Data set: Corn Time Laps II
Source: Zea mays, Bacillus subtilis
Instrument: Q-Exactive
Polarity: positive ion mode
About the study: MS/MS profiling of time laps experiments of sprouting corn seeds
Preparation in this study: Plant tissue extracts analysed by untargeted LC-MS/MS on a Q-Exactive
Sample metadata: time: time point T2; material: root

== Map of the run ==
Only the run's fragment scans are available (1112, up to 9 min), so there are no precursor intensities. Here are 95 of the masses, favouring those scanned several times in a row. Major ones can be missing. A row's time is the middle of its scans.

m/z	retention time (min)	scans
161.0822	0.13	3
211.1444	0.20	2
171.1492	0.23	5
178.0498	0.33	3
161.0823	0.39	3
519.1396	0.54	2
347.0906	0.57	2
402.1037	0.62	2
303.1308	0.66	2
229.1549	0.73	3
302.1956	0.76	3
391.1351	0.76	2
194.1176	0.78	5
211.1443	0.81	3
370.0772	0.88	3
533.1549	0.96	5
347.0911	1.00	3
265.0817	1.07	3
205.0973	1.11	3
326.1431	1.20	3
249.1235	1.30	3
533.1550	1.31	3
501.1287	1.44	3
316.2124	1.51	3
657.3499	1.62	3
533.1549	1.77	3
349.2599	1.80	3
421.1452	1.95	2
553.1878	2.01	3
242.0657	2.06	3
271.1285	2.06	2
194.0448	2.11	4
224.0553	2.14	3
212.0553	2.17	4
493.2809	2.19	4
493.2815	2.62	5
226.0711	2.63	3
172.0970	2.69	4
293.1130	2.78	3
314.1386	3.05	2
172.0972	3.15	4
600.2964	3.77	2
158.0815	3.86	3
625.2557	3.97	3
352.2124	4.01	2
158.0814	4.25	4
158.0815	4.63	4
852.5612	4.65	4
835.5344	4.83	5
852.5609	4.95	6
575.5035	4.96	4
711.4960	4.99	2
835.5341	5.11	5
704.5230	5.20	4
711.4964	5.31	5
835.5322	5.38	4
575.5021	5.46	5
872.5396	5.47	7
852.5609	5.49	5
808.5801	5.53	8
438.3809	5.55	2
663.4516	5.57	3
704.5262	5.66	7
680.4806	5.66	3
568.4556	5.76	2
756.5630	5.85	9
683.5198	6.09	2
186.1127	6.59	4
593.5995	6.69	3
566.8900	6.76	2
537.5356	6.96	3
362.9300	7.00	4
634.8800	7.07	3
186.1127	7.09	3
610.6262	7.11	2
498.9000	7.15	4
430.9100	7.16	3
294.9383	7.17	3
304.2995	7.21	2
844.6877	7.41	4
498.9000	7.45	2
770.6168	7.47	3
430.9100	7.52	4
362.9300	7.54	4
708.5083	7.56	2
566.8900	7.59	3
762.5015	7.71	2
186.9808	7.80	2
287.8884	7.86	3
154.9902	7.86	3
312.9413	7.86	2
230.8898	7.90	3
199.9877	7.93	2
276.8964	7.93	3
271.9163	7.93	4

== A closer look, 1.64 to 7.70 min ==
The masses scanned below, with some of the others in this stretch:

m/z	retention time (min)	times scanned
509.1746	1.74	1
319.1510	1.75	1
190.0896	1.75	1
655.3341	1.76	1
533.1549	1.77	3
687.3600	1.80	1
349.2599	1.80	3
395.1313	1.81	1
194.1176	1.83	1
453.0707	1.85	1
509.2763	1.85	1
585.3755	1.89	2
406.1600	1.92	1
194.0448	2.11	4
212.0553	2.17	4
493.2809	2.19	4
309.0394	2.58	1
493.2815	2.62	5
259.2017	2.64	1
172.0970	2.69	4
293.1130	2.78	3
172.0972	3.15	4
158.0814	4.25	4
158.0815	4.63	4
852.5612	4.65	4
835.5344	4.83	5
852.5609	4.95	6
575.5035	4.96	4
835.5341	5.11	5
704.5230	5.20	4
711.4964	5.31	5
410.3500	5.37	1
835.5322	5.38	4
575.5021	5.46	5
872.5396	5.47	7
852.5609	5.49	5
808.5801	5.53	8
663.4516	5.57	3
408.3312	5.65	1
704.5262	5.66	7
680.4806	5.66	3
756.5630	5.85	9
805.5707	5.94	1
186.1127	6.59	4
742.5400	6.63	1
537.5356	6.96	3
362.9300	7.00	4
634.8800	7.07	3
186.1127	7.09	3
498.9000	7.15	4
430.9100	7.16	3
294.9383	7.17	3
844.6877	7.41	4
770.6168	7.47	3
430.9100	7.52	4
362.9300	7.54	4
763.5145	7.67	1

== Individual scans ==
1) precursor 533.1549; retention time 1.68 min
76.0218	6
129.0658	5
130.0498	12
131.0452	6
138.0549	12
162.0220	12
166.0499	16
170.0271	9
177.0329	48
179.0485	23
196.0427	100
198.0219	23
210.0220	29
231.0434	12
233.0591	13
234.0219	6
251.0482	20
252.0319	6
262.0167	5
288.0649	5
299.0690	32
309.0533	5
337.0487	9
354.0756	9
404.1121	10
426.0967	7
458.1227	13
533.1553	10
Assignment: Ion C20H29N4O11S+, likely [M+H]+ of C20H28N4O11S; structure open. Confidence 0.81. Class: Carboxylic acids and derivatives.
Peak formulas, by exact mass:
76.0218: C2H6NS+
129.0658: C5H9N2O2+
130.0498: C5H8NO3+
131.0452: C4H7N2O3+
138.0549: C7H8NO2+
162.0220: C5H8NO3S+
166.0499: C8H8NO3+
170.0271: C7H8NO2S+
196.0427: C9H10NO2S+
198.0219: C8H8NO3S+
210.0220: C9H8NO3S+
234.0219: C11H8NO3S+
299.0690: C12H15N2O5S+
309.0533: C13H13N2O5S+
337.0487: C14H13N2O6S+ (C6H16N2O5 lost)
354.0756: C14H16N3O6S+ (C6H13NO5 lost)
404.1121: C15H22N3O8S+ (C5H7NO3 lost)
426.0967: C17H20N3O8S+ (C3H9NO3 lost)
458.1227: C18H24N3O9S+ (C2H5NO2 lost)
533.1553: precursor

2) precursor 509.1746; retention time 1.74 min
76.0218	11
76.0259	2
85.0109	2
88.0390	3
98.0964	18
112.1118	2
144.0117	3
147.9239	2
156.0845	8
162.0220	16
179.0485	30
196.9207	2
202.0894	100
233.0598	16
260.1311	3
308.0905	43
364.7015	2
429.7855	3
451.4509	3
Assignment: Low-mass fragments fit 98.0964 C6H12N+. Ranked ion formulas (unconfirmed): C27H29N2O6S+, score 0.17. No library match.

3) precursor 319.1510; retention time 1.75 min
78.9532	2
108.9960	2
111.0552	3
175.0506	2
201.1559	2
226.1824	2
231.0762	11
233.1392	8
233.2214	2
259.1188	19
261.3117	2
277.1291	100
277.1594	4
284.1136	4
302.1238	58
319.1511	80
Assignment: Tentative composition C14H19N6O3+. Confidence 0.77.
Peak formulas, by exact mass:
231.0762: C12H11N2O3+ (C2H8N4 lost)
233.1392: C12H17N4O+ (C2H2N2O2 lost)
259.1188: C13H15N4O2+ (CH4N2O lost)
277.1291: C13H17N4O3+ (CH2N2 lost)
284.1136: C14H14N5O2+ (H2O + NH3 lost)
302.1238: C14H16N5O3+ (NH3 lost)
319.1511: precursor

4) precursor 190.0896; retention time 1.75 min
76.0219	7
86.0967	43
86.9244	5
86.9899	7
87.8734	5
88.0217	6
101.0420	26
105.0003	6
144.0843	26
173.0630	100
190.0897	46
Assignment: Tentatively 2-(2-methylpropyl)-1,3-thiazolidine-4-carboxylic acid, CC(C)CC1NC(C(=O)O)CS1 (C8H15NO2S, [M+H]+). Confidence 0.68. Class: Carboxylic acids and derivatives.
Chance of each structure for C8H15NO2S [M+H]+:
2-(2-methylpropyl)-1,3-thiazolidine-4-carboxylic acid, CC(C)CC1NC(C(=O)O)CS1, p=0.68
2-butan-2-yl-1,3-thiazolidine-4-carboxylic acid, CCC(C)C1NC(C(=O)O)CS1, p=0.05
other, p=0.27
Peak formulas, by exact mass:
76.0219: C2H6NS+ (C6H10O2 lost)
86.0967: C5H12N+ (C3H4O2S lost)
86.9899: C3H3OS+ (C5H13NO lost)
88.0217: C3H6NS+ (C5H10O2 lost)
101.0420: C5H9S+ (C3H7NO2 lost)
105.0003: C3H5O2S+ (C5H11N lost)
144.0843: C7H14NS+ (CH2O2 lost)
173.0630: C8H13O2S+ (NH3 lost)
190.0897: precursor

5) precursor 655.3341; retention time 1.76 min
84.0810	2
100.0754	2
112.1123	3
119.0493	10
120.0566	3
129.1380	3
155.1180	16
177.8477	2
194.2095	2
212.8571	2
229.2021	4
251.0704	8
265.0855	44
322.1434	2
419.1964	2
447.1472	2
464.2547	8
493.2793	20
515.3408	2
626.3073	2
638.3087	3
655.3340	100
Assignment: Ion C34H47N4O9+, likely [M+H]+ of C34H46N4O9; structure open. Confidence 0.88.
Peak formulas, by exact mass:
84.0810: C5H10N+
100.0754: C5H10NO+
112.1123: C7H14N+
119.0493: C8H7O+
129.1380: C7H17N2+
155.1180: C8H15N2O+
229.2021: C11H25N4O+
251.0704: C16H11O3+
265.0855: C17H13O3+
322.1434: C20H20NO3+
419.1964: C25H27N2O4+
464.2547: C27H34N3O4+ (C7H13NO5 lost)
515.3408: C32H43N4O2+ (C2H4O7 lost)
626.3073: C33H44N3O9+ (CH3N lost)
638.3087: C34H44N3O9+ (NH3 lost)
655.3340: precursor

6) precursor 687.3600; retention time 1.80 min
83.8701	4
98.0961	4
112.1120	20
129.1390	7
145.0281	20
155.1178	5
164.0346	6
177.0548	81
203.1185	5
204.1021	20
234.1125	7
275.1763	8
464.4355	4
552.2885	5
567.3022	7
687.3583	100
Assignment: Tentative composition C35H51N4O10+. Confidence 0.51.
Peak formulas, by exact mass:
98.0961: C6H12N+
112.1120: C7H14N+
129.1390: C7H17N2+
145.0281: C9H5O2+
155.1178: C8H15N2O+
164.0346: C8H6NO3+
177.0548: C10H9O3+
203.1185: C12H15N2O+
204.1021: C12H14NO2+
234.1125: C13H16NO3+
275.1763: C16H23N2O2+
552.2885: C34H38N3O4+
567.3022: C27H43N4O9+ (C8H8O lost)
687.3583: precursor

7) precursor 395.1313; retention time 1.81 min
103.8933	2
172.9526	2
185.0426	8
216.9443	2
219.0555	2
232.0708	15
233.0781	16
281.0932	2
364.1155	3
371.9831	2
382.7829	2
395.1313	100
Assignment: Ion C17H24NaO9+, likely [M+Na]+ of C17H24O9; structure open. This scan alone may not settle the call. Confidence 0.80.
Chance of each structure for C17H24O9 [M+Na]+:
Syringin, COc1cc(C=CCO)cc(OC)c1OC1OC(CO)C(O)C(O)C1O, p=0.35
COc1cc(C=CCO)cc(CO)c1OC1OC(CO)C(O)C(O)C1O, p=0.07
COc1ccc(C=CCO)c(OC)c1OC1OC(CO)C(O)C(O)C1O, p=0.03
other, p=0.55
Peak formulas, by exact mass:
185.0426: C6H10NaO5+
232.0708: C11H13NaO4+•
233.0781: C11H14NaO4+ (C6H10O5 lost)
395.1313: precursor

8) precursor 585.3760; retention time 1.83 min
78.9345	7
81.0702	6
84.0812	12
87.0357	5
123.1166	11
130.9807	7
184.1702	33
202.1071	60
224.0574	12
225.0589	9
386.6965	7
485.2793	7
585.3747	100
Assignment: Ion C30H53N2O9+, likely [M+H]+ of C30H52N2O9; structure open. This scan alone may not settle the call. Confidence 0.72.
Chance of each structure for C30H52N2O9 [M+H]+:
CC1(C)CC(O)CC(C)(C)N1CCOC(=O)CCC(=O)OC1CC(C)(C)N(CCOC(=O)CCC(=O)O)C(C)(C)C1 (in silico), p=0.12
other, p=0.88
Peak formulas, by exact mass:
81.0702: C6H9+
84.0812: C5H10N+
123.1166: C9H15+
184.1702: C11H22NO+
202.1071: C9H16NO4+
224.0574: C13H8N2O2+•
485.2793: C28H39NO6+•
585.3747: precursor

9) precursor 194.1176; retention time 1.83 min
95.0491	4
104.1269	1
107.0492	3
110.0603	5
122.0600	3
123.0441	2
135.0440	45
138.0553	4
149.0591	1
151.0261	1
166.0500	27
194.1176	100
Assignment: Tentatively 2-phenyl-2-(propylamino)acetic acid, CCCNC(C(=O)O)c1ccccc1 (C11H15NO2, [M+H]+). Confidence 0.66.
Chance of each structure for C11H15NO2 [M+H]+:
2-phenyl-2-(propylamino)acetic acid, CCCNC(C(=O)O)c1ccccc1, p=0.66
other, p=0.34
Peak formulas, by exact mass:
95.0491: C6H7O+ (C5H9NO lost)
107.0492: C7H7O+ (C4H9NO lost)
110.0603: C6H8NO+ (C5H8O lost)
122.0600: C7H8NO+ (C4H8O lost)
123.0441: C7H7O2+ (C4H9N lost)
135.0440: C8H7O2+ (C3H9N lost)
138.0553: C7H8NO2+ (C4H8 lost)
194.1176: precursor

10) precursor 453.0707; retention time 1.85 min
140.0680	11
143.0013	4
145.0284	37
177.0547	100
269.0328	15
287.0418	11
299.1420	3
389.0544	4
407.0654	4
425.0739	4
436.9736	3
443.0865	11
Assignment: Likely calcium adduct ion: CaC18H21O11+. Confidence 0.58.

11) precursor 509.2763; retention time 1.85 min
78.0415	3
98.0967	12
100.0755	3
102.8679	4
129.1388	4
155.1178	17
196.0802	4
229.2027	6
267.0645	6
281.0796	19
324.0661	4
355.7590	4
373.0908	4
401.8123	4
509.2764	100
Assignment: Ion C28H37N4O5+, likely [M+H]+ of C28H36N4O5; structure open. This scan alone may not settle the call. Confidence 0.90.
Peak formulas, by exact mass:
98.0967: C6H12N+
100.0755: C5H10NO+
129.1388: C7H17N2+
155.1178: C8H15N2O+
229.2027: C11H25N4O+
267.0645: C16H11O4+
509.2764: precursor

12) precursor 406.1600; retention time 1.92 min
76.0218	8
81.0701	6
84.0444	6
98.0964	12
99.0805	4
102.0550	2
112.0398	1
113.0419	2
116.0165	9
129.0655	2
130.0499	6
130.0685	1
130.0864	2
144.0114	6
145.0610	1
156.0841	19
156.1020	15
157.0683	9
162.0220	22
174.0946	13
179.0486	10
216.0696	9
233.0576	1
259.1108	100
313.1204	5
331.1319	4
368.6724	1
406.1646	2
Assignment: Low-mass fragments fit 156.1020 C8H14NO2+, 130.0499 C5H8NO3+, 98.0964 C6H12N+, 84.0444 C4H6NO+, 81.0701 C6H9+. No confident formula. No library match.

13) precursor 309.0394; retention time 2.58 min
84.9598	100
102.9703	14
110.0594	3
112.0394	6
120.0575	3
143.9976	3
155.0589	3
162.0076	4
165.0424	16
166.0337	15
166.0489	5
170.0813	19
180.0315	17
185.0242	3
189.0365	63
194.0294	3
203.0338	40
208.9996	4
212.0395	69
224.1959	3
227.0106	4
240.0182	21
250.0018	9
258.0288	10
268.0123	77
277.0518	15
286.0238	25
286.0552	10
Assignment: Low-mass fragments fit 170.0813 C8H12NO3+, 112.0394 C5H6NO2+. No confident formula. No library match.

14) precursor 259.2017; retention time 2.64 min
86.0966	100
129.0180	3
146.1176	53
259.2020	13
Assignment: Ion C13H27N2O3+, likely [M+H]+ of C13H26N2O3; structure open. Confidence 0.83. Class: Carboxylic acids and derivatives.
Chance of each structure for C13H26N2O3 [M+H]+:
Leu-leu-ome, COC(=O)C(CC(C)C)NC(=O)C(N)CC(C)C, p=0.47
methyl 2-(3-isopentylureido)-3-methylpentanoate, CCC(C)C(NC(=O)NCCC(C)C)C(=O)OC, p=0.09
methyl 2-[[(2S)-2-aminohexanoyl]amino]-3-methylpentanoate, CCCCC(N)C(=O)NC(C(=O)OC)C(C)CC, p=0.04
other, p=0.40
Peak formulas, by exact mass:
86.0966: C5H12N+ (C8H15NO3 lost)
146.1176: C7H16NO2+ (C6H11NO lost)
259.2020: precursor

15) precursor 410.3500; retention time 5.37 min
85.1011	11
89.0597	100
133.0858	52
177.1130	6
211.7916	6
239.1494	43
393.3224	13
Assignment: [M+NH4]+ of C21H44O6; a weak lead is 2-[2-[2-[2-(2-undecoxyethoxy)ethoxy]ethoxy]ethoxy]ethanol, CCCCCCCCCCCOCCOCCOCCOCCOCCO or something close to it. Confidence 0.66. Class: Organooxygen compounds.
Peak formulas, by exact mass:
85.1011: C6H13+
239.1494: C10H23O6+ (C11H25N lost)
393.3224: C21H45O6+ (NH3 lost)

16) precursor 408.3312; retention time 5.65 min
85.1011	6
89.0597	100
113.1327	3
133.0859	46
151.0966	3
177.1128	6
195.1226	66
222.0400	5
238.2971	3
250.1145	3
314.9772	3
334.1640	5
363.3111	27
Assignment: [M+NH4]+ of C21H42O6; a weak lead is 2-[2-[2-(2-dodecoxyethoxy)ethoxy]ethoxy]ethyl formate, CCCCCCCCCCCCOCCOCCOCCOCCOC=O or something close to it. Confidence 0.66. Class: Carboxylic acids and derivatives.
Peak formulas, by exact mass:
85.1011: C6H13+
195.1226: C8H19O5+
363.3111: C20H43O5+ (CH3NO lost)

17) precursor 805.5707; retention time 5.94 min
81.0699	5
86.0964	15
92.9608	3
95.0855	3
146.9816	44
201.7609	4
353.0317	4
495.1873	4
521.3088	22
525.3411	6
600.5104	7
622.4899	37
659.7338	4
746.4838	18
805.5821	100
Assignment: Tentative composition C42H82N2O10P+. This ion alone may not settle the call.

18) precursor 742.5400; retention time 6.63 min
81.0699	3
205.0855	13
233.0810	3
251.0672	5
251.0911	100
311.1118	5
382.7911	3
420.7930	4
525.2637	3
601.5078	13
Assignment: Ranked ion formulas (unconfirmed): C41H77NO8P+, score 0.58. The first would be C41H76NO8P as [M+H]+. Under C41H77NO8P+: fragment formulas: 251.0911 C13H15O5+, 251.0672 C9H16O6P+, 205.0855 C12H13O3+. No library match.

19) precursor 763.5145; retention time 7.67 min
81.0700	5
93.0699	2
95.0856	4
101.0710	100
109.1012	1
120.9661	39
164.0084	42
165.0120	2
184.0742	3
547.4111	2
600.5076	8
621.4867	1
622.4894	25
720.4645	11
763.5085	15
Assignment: Low-mass fragments fit 101.0710 C4H9N2O+, 81.0700 C6H9+. No confident formula. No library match.

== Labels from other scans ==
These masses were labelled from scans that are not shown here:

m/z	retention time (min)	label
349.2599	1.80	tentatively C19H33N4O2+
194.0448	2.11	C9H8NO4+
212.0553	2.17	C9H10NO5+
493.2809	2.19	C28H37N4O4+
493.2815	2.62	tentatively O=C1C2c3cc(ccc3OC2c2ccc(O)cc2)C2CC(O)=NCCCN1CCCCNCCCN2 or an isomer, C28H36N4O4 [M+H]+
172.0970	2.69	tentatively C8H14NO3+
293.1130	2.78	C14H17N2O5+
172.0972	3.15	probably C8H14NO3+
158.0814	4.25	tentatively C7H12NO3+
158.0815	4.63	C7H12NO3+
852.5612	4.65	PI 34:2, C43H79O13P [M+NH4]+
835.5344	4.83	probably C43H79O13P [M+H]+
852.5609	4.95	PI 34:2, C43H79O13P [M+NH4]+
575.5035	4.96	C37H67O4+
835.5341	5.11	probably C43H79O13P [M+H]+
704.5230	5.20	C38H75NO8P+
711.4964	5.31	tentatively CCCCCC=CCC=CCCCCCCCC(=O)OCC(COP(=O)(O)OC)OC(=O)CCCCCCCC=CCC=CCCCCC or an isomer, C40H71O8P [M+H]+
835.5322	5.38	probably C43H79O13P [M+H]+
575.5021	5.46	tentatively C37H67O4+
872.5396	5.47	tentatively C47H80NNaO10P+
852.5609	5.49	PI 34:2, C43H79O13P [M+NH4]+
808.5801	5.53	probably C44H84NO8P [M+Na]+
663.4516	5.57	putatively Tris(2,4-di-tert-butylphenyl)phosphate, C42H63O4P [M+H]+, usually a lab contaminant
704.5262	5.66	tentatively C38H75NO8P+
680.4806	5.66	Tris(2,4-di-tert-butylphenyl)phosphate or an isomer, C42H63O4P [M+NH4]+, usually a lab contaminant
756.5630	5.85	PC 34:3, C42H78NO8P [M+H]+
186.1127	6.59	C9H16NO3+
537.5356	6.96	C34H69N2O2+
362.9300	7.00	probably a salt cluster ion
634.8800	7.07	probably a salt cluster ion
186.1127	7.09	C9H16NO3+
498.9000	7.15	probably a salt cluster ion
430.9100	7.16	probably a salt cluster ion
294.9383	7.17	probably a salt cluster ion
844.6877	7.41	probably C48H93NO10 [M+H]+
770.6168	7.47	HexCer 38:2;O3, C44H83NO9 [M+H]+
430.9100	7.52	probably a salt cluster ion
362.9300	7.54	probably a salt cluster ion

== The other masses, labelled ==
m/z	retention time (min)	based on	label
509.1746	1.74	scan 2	unknown
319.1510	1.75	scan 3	tentatively C14H19N6O3+
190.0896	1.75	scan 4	tentatively 2-(2-methylpropyl)-1,3-thiazolidine-4-carboxylic acid, C8H15NO2S [M+H]+
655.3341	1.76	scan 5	probably C34H46N4O9 [M+H]+
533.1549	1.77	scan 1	probably C20H28N4O11S [M+H]+
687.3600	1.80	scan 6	tentatively C35H51N4O10+
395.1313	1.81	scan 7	probably C17H24O9 [M+Na]+
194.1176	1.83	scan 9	tentatively 2-phenyl-2-(propylamino)acetic acid, C11H15NO2 [M+H]+
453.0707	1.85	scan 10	probably a calcium adduct ion
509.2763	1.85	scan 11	probably C28H36N4O5 [M+H]+
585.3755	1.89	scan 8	probably C30H52N2O9 [M+H]+
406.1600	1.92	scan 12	unknown
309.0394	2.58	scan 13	unknown
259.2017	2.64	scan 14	probably C13H26N2O3 [M+H]+
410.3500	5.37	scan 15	tentatively 2-[2-[2-[2-(2-undecoxyethoxy)ethoxy]ethoxy]ethoxy]ethanol or an isomer, C21H44O6 [M+NH4]+, usually a lab contaminant
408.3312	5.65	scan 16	tentatively 2-[2-[2-(2-dodecoxyethoxy)ethoxy]ethoxy]ethyl formate or an isomer, C21H42O6 [M+NH4]+, usually a lab contaminant
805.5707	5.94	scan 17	tentatively C42H82N2O10P+
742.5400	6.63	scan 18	unknown
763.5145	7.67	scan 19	unknown